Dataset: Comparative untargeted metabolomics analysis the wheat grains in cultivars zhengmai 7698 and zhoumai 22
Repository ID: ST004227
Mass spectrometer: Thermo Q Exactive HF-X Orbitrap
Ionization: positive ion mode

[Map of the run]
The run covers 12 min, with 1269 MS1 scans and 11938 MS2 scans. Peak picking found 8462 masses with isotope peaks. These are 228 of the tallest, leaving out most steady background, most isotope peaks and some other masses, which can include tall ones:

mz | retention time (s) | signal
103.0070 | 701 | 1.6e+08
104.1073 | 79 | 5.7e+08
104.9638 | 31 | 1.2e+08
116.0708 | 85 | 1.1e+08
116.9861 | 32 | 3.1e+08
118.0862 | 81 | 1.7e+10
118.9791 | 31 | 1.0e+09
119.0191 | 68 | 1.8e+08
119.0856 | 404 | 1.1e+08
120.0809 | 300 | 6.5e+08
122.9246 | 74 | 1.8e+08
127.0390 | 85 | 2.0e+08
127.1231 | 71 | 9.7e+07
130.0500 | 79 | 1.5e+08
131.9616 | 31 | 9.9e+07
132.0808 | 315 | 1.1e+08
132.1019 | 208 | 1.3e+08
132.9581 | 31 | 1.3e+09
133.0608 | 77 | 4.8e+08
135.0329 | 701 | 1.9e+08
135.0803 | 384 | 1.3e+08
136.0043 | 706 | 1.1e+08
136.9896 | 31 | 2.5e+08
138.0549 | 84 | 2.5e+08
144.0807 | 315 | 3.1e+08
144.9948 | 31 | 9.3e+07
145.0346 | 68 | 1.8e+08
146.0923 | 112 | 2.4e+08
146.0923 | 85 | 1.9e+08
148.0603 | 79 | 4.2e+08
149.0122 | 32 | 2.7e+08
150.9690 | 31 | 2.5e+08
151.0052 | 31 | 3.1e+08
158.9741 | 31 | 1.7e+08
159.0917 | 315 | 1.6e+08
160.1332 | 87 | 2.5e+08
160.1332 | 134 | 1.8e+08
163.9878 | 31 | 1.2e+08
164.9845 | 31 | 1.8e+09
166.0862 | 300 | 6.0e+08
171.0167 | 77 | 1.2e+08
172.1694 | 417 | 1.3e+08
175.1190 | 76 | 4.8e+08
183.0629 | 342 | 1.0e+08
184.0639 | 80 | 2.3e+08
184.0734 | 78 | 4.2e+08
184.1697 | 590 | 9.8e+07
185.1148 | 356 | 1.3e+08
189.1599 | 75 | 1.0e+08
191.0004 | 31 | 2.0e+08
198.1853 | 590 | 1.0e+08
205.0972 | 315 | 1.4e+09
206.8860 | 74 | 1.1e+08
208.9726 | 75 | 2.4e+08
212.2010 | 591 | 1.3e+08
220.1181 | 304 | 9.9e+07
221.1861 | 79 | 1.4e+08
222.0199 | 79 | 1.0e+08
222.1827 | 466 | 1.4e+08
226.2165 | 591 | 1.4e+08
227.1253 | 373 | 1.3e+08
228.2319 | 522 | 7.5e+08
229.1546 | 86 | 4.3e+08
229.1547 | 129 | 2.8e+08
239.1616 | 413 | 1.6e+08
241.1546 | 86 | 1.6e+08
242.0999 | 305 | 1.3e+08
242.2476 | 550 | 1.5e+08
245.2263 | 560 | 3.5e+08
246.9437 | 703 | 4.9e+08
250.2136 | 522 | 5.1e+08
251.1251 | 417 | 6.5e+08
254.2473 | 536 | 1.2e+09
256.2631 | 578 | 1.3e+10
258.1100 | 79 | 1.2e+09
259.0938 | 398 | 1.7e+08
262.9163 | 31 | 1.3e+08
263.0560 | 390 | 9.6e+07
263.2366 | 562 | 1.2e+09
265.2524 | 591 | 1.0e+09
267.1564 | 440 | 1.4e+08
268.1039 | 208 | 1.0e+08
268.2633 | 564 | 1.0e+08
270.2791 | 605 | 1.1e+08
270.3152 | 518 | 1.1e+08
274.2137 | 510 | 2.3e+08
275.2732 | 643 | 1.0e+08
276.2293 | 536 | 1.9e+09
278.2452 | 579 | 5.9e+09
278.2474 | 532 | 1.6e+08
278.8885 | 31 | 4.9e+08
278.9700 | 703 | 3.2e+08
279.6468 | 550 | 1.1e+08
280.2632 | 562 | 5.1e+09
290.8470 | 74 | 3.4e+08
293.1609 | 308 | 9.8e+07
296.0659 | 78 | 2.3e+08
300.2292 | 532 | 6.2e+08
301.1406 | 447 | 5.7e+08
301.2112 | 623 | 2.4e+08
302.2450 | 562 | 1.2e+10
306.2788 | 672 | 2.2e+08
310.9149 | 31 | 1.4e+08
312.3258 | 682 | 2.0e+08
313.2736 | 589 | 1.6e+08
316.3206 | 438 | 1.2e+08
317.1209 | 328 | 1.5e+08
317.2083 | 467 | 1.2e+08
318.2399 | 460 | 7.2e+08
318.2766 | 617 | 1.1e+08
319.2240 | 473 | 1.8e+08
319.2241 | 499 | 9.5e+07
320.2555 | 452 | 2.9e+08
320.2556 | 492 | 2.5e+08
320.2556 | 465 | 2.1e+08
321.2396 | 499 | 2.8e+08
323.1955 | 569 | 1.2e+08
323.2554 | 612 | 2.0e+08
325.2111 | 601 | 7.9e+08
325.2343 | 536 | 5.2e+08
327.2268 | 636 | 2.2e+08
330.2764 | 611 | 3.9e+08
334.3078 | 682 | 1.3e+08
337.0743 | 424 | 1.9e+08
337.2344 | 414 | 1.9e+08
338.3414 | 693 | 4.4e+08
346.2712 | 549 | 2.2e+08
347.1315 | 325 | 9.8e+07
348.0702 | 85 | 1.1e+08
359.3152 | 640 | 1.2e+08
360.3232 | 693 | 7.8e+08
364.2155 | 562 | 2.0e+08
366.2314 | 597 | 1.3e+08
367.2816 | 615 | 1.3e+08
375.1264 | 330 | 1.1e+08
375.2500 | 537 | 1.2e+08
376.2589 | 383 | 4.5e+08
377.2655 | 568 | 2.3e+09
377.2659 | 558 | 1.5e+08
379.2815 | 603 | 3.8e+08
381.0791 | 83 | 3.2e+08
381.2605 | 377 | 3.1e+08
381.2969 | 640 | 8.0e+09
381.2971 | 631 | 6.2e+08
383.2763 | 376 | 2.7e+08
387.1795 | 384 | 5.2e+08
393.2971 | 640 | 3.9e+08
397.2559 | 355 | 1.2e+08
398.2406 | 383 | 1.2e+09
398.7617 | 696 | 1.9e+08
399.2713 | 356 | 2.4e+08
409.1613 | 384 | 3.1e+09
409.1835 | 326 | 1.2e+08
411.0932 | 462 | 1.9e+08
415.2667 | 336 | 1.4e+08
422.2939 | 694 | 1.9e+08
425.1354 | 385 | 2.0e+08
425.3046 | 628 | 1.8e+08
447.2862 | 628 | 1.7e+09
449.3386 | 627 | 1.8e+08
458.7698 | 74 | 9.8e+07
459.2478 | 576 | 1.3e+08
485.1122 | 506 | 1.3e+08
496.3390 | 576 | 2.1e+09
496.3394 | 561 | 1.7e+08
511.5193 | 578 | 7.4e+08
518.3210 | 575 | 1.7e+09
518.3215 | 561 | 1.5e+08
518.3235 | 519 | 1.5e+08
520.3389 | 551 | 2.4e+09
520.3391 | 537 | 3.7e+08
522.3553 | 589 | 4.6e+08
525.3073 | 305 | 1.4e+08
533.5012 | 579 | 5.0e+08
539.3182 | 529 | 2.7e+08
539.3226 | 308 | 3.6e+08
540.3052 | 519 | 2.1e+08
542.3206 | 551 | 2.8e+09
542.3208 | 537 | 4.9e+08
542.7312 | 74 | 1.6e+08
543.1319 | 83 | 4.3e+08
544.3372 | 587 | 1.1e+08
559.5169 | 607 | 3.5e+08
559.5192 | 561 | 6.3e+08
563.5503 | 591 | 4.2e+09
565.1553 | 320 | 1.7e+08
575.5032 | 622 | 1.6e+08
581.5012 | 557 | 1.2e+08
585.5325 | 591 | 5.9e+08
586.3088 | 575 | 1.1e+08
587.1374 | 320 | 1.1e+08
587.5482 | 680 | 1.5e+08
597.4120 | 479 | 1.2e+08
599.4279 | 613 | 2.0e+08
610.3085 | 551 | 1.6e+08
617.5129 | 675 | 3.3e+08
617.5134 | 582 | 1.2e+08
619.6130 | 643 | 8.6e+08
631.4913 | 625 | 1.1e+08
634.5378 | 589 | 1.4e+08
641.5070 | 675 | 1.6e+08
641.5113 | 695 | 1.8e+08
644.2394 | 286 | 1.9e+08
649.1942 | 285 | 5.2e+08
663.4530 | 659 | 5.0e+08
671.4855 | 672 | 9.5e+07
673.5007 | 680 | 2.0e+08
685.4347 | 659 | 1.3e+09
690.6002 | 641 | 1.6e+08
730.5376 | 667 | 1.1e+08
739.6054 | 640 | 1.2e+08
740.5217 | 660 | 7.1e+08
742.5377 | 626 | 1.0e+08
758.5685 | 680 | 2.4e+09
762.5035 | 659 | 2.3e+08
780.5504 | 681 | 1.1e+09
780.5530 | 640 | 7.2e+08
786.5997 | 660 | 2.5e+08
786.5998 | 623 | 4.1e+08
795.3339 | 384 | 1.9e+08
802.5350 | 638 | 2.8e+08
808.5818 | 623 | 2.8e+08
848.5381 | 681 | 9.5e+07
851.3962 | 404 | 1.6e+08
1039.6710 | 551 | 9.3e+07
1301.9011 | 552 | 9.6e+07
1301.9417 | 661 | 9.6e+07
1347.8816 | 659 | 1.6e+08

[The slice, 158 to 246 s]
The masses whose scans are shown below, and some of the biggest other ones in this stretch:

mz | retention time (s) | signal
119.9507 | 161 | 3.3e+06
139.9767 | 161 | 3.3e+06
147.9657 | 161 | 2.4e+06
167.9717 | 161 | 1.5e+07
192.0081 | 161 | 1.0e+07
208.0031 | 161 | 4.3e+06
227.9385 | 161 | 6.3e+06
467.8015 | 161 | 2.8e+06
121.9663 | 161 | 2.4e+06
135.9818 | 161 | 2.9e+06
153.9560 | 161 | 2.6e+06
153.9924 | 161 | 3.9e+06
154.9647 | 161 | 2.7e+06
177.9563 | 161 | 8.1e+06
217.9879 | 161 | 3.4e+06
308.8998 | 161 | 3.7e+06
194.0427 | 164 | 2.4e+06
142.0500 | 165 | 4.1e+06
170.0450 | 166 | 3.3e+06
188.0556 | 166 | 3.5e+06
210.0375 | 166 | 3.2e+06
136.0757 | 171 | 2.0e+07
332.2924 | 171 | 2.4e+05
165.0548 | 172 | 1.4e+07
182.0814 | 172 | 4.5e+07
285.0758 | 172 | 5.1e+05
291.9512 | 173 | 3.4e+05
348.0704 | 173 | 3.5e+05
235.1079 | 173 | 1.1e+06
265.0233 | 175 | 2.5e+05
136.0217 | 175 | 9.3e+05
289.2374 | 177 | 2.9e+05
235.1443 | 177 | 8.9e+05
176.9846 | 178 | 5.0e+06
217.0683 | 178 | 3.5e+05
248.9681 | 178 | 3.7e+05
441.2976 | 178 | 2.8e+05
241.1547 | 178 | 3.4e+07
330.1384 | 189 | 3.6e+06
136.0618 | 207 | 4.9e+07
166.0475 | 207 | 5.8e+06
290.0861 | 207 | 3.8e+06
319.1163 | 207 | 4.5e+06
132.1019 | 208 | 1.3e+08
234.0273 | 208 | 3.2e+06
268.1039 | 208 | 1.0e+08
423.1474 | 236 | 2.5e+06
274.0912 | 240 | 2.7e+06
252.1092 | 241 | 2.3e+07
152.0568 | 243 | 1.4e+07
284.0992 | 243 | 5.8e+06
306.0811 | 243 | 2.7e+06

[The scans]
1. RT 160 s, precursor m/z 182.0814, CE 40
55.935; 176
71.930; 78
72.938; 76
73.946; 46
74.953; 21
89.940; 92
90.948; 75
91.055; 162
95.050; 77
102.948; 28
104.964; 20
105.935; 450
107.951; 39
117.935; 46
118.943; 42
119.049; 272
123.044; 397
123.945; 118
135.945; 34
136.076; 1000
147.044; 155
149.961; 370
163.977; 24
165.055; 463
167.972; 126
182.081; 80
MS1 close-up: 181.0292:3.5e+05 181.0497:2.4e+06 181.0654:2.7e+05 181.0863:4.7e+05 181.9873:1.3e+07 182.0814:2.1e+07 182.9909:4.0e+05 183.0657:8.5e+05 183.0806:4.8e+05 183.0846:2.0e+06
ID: Likely Tyrosine, NC(Cc1ccc(O)cc1)C(=O)O (C9H11NO3, [M+H]+). (p = 0.71).
Ranked candidates for C9H11NO3 [M+H]+: 0.71 Tyrosine, NC(Cc1ccc(O)cc1)C(=O)O | 0.29 not listed
Peaks: m/z 91.055 C7H7+ benzyl/tropylium | m/z 95.050 C6H7O+ (*c1ccc(O)cc1) | m/z 119.049 C8H7O+ (loss of CH5NO2) | m/z 123.044 C7H7O2+ (loss of C2H5NO) | m/z 136.076 C8H10NO+ tyrosine immonium | m/z 147.044 C9H7O2+ (loss of H2O + NH3) | m/z 165.055 C9H9O3+ (loss of NH3) | m/z 182.081 C9H12NO3+ (precursor)

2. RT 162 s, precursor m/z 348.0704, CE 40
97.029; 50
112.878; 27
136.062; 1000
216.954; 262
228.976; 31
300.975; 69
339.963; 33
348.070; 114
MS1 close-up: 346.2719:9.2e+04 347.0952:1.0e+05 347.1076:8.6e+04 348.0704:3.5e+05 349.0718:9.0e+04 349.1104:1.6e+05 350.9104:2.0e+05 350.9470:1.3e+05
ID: Tentatively adenosine 5'-monophosphate, Nc1ncnc2c1ncn2C1OC(COP(=O)(O)O)C(O)C1O (C10H14N5O7P, [M+H]+). (p = 0.61).
Ranked candidates for C10H14N5O7P [M+H]+: 0.61 adenosine 5'-monophosphate, Nc1ncnc2c1ncn2C1OC(COP(=O)(O)O)C(O)C1O | 0.05 2'-Adenylic acid, Nc1ncnc2c1ncn2C1OC(CO)C(O)C1OP(=O)(O)O | 0.04 Alpha-adenosine monophosphate, Nc1ncnc2ncn(C3OC(COP(=O)(O)O)C(O)C3O)c12 | 0.03 3'-AMP, Nc1ncnc2c1ncn2C1OC(CO)C(OP(=O)(O)O)C1O | 0.27 not listed
Peaks: m/z 97.029 C5H5O2+ | m/z 136.062 C5H6N5+ | m/z 348.070 C10H15N5O7P+ (precursor)

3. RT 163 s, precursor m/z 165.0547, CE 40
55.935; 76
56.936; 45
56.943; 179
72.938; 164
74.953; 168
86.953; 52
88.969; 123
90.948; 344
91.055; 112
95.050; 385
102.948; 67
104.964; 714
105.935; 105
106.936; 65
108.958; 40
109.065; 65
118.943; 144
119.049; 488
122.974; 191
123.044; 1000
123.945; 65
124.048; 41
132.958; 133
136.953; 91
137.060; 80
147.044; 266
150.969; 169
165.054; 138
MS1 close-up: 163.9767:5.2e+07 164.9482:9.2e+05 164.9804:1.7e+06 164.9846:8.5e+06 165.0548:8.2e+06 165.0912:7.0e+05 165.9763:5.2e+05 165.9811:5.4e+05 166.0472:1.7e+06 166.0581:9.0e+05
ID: Comes out with scan 1, and together they fit one molecule, C9H11NO3, as [M+H]+ there and [M+H-NH3]+ here. So this ion is probably C9H9O3+.

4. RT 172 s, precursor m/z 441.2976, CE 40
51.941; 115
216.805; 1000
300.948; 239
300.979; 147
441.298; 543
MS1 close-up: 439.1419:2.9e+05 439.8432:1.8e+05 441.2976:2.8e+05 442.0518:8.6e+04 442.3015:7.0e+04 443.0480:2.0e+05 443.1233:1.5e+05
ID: Ion formula probably C26H42NaO4+. This ion alone may not settle the call. Much of the strong signal is not assigned to this ion.

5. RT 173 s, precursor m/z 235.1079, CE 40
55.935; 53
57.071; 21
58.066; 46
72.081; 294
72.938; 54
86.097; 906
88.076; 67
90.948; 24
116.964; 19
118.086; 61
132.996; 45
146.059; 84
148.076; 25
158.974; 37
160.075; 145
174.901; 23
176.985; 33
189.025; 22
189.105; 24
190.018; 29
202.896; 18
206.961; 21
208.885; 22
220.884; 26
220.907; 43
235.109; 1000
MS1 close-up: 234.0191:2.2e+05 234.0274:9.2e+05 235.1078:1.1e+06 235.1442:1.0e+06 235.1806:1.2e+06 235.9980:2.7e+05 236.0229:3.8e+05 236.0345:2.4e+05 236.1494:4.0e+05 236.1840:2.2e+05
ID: Ion formula probably C12H15N2O3+. This scan alone may not settle the call. The spectrum may be mixed.

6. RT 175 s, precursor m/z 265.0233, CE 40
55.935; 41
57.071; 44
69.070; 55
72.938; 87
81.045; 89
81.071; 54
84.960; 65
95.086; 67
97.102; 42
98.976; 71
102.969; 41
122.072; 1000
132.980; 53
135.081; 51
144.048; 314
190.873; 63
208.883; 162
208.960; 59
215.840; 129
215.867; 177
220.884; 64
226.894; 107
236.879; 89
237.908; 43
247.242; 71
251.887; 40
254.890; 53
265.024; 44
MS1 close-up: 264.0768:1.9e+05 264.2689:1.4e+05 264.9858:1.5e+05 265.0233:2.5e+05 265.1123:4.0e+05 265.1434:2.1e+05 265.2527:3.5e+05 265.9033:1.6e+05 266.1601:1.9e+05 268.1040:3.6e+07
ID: Small ions: 81.045 C4H5N2+. No confident formula. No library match. The spectrum may be mixed.

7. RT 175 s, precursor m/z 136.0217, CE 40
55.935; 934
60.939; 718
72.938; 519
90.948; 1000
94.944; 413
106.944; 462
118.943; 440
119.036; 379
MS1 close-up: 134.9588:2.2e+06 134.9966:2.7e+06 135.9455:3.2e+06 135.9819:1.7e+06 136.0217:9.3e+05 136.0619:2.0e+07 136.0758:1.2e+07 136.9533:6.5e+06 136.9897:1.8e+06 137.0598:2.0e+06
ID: Likely inorganic or metal-containing ion. (p = 0.80) The spectrum may be mixed.

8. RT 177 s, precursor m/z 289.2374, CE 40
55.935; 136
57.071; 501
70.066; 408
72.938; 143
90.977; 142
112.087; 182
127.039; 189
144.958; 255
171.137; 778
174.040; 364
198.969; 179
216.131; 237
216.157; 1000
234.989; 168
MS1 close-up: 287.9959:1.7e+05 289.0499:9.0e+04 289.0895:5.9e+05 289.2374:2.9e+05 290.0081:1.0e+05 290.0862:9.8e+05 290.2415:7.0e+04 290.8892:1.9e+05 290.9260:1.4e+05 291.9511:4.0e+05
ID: Small ions: 112.087 C5H10N3+, 70.066 C4H8N+, 57.071 C4H9+. Often a marker: 70.066 (proline immonium); isomers are possible. No confident formula. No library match. The spectrum may be mixed.

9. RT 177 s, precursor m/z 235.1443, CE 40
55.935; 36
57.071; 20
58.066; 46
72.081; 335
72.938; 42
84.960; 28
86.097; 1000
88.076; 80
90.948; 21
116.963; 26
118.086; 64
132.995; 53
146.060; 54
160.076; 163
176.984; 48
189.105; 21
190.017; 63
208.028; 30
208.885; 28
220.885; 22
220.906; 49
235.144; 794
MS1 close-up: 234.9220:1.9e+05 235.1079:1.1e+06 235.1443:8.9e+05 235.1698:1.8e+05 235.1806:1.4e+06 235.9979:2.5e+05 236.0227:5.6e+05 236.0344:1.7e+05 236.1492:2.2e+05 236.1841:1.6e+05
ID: [M+H]+ of C13H18N2O2; a weak lead is CC(O)CNCCc1c[nH]c2ccc(O)cc12 or something close to it. The call may need more than this one scan. (p = 0.54) The spectrum may be mixed.
Ranked candidates for C13H18N2O2 [M+H]+: 0.38 CC(O)CNCCc1c[nH]c2ccc(O)cc12 | 0.03 CC(CO)NCCc1c[nH]c2ccc(O)cc12 | 0.59 not listed
Peaks: m/z 58.066 C3H8N+ | m/z 72.081 C4H10N+ | m/z 86.097 C5H12N+ | m/z 88.076 C4H10NO+ | m/z 118.086 C5H12NO2+ | m/z 146.060 C9H8NO+ (loss of C4H11NO) | m/z 160.076 C10H10NO+ (loss of C3H9NO) | m/z 235.144 C13H19N2O2+ (precursor)

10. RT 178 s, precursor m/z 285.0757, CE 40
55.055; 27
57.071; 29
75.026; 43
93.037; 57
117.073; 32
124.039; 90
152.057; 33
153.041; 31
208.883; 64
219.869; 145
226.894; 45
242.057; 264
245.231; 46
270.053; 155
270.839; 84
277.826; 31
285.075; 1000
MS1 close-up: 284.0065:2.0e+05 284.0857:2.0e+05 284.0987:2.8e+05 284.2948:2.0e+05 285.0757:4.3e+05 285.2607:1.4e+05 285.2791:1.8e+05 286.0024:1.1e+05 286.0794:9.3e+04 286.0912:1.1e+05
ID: Composition C16H13O5+; not identified further.

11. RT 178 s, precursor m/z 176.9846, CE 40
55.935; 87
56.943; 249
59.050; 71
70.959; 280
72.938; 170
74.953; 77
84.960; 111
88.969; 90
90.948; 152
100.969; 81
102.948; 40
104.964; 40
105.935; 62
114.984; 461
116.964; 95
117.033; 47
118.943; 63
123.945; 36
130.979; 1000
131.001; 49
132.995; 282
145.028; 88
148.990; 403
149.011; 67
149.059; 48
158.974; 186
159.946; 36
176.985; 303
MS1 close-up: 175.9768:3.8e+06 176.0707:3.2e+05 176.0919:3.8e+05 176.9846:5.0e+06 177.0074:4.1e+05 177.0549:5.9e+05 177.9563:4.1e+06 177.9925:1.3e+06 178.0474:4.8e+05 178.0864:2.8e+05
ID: Likely inorganic or metal-containing ion. (p = 0.80)

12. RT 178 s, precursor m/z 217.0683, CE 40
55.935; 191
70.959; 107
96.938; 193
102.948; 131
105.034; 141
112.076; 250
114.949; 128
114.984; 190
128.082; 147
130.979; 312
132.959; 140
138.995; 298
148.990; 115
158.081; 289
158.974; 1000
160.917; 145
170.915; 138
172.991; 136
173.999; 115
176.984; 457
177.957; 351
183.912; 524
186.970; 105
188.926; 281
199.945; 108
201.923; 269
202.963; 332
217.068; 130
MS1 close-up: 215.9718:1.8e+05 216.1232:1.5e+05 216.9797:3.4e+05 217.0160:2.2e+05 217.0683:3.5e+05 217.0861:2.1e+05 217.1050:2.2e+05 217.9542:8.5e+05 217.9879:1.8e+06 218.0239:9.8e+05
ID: Likely inorganic or metal-containing ion. (p = 0.80) The spectrum may be mixed.

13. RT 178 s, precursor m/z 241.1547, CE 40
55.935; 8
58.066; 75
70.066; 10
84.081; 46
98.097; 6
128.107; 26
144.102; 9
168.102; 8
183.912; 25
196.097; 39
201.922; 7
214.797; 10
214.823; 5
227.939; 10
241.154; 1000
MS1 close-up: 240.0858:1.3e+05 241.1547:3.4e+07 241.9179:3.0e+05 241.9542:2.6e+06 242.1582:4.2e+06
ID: Composition C12H21N2O3+; not identified further. (p = 1.00).
Peaks: m/z 58.066 C3H8N+ | m/z 70.066 C4H8N+ | m/z 84.081 C5H10N+ | m/z 98.097 C6H12N+ | m/z 128.107 C7H14NO+ | m/z 144.102 C7H14NO2+ (loss of C5H7NO) | m/z 168.102 C9H14NO2+ (loss of C3H7NO) | m/z 196.097 C10H14NO3+ (loss of C2H7N) | m/z 241.154 C12H21N2O3+ (precursor)

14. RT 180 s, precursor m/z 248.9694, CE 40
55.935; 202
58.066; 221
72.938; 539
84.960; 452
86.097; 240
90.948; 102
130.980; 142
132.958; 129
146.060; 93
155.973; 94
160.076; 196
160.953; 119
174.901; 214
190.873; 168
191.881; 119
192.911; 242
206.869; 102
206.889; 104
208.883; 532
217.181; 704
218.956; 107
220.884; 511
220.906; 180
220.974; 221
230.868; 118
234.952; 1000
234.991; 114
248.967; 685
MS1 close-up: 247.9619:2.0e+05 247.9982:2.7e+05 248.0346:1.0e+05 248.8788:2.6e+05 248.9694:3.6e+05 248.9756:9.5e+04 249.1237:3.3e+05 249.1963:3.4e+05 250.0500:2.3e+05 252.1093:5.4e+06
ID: Likely inorganic or metal-containing ion. (p = 0.80) The spectrum may be mixed.

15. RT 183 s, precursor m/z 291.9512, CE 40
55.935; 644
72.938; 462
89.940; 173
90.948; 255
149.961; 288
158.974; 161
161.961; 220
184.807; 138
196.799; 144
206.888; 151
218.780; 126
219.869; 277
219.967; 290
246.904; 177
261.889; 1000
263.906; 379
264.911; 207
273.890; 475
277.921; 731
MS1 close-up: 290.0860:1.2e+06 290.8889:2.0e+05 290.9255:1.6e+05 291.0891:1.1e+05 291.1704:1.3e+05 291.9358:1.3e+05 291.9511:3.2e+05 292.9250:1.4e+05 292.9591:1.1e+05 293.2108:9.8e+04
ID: Likely inorganic or metal-containing ion. (p = 0.80)

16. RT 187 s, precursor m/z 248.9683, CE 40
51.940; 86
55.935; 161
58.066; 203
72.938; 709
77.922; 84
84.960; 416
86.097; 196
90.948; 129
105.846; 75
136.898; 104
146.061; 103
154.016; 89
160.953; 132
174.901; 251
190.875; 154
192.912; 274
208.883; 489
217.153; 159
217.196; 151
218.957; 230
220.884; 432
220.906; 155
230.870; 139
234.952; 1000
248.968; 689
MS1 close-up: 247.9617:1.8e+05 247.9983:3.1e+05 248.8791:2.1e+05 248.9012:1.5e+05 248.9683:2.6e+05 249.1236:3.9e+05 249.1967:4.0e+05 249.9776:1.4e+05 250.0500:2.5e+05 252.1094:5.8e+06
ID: Likely inorganic or metal-containing ion. (p = 0.80) The spectrum may be mixed.

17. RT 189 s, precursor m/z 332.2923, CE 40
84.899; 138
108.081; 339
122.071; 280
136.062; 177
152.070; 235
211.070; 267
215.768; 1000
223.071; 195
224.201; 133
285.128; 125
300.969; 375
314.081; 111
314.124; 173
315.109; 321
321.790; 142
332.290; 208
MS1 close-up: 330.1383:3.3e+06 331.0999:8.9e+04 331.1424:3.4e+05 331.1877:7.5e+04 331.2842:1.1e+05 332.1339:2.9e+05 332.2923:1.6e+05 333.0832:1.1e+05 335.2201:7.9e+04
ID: Ion formula probably C20H39NNaO+. This ion alone may not settle the call. Much of the strong signal is not assigned to this ion. The spectrum may be mixed.

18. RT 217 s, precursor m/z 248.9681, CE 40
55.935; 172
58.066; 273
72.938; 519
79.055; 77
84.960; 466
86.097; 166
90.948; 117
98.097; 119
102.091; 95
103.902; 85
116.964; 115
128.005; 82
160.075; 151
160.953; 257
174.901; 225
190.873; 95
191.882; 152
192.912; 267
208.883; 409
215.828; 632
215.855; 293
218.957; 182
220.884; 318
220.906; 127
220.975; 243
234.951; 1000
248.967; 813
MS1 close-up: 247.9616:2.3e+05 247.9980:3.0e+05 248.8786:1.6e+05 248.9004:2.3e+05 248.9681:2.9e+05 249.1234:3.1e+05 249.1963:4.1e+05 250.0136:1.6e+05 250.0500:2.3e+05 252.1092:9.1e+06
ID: Likely inorganic or metal-containing ion. (p = 0.80) The spectrum may be mixed.

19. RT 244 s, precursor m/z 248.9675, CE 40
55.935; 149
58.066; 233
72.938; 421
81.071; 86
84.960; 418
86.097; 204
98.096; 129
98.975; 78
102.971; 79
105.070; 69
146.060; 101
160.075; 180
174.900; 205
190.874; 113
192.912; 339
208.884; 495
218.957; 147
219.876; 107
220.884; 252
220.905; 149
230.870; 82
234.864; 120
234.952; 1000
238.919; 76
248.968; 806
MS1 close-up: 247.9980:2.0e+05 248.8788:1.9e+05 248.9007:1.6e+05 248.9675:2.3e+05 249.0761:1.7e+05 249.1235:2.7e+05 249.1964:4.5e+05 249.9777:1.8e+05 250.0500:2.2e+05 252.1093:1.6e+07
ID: Likely inorganic or metal-containing ion. (p = 0.80) The spectrum may be mixed.

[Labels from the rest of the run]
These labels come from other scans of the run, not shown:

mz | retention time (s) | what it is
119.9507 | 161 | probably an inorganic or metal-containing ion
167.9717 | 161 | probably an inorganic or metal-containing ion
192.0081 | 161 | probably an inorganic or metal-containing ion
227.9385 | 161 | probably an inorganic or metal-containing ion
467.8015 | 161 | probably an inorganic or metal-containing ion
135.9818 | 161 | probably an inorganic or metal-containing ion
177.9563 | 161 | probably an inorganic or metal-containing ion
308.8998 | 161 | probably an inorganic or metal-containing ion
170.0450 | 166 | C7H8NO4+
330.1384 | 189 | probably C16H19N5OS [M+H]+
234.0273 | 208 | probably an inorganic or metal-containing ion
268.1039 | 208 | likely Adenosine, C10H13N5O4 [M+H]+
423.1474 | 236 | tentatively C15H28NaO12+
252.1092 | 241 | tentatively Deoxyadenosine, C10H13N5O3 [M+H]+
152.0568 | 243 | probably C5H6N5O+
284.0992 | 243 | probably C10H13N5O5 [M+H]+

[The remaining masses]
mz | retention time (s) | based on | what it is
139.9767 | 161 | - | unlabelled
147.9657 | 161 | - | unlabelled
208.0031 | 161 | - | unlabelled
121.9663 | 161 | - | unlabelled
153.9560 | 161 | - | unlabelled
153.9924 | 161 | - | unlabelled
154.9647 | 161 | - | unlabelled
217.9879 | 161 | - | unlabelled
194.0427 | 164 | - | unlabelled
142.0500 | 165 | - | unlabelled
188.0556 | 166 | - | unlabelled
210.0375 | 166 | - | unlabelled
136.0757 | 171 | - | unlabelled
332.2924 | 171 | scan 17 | tentatively C20H39NNaO+ (the spectrum may be mixed)
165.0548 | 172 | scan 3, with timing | probably [M+H-NH3]+ of the molecule that gives 182.0814 (likely Tyrosine)
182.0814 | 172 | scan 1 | likely Tyrosine, C9H11NO3 [M+H]+
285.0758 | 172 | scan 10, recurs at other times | probably C16H13O5+ (perhaps background, or a peak's tail)
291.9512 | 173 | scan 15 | probably an inorganic or metal-containing ion
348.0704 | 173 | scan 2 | tentatively adenosine 5'-monophosphate, C10H14N5O7P [M+H]+
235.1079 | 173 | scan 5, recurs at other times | tentatively C12H15N2O3+ (the spectrum may be mixed) (perhaps background, or a peak's tail)
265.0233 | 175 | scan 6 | unlabelled
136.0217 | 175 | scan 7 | probably an inorganic or metal-containing ion
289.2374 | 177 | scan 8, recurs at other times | unlabelled (perhaps background, or a peak's tail)
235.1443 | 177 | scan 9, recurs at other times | tentatively CC(O)CNCCc1c[nH]c2ccc(O)cc12 or an isomer, C13H18N2O2 [M+H]+ (the spectrum may be mixed) (perhaps background, or a peak's tail)
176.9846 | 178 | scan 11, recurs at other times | probably an inorganic or metal-containing ion (perhaps background, or a peak's tail)
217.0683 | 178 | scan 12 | probably an inorganic or metal-containing ion
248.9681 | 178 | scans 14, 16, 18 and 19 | probably an inorganic or metal-containing ion
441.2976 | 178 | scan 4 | tentatively C26H42NaO4+ (the spectrum may be mixed)
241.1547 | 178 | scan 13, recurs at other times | C12H21N2O3+ (perhaps background, or a peak's tail)
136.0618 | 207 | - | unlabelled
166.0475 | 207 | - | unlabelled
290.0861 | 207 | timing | probably [M+Na]+ of the molecule that gives 268.1039 (likely Adenosine)
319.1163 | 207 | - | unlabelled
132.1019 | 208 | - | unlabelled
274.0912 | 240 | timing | probably [M+Na]+ of the molecule that gives 252.1092 (tentatively Deoxyadenosine)
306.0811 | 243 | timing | probably [M+Na]+ of the molecule that gives 284.0992 (C10H13N5O5)

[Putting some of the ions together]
- At 172 s, 2 masses probably come from one molecule, likely Tyrosine (C9H11NO3): 182.0814 [M+H]+ and 165.0548 [M+H-NH3]+.
- At 208 s, 2 masses probably come from one molecule, likely Adenosine (C10H13N5O4): 268.1039 [M+H]+ and 290.0861 [M+Na]+.
- At 241 s, 2 masses probably come from one molecule, tentatively Deoxyadenosine (C10H13N5O3): 252.1092 [M+H]+ and 274.0912 [M+Na]+.
- At 243 s, 2 masses probably come from one molecule, C10H13N5O5: 284.0992 [M+H]+ and 306.0811 [M+Na]+.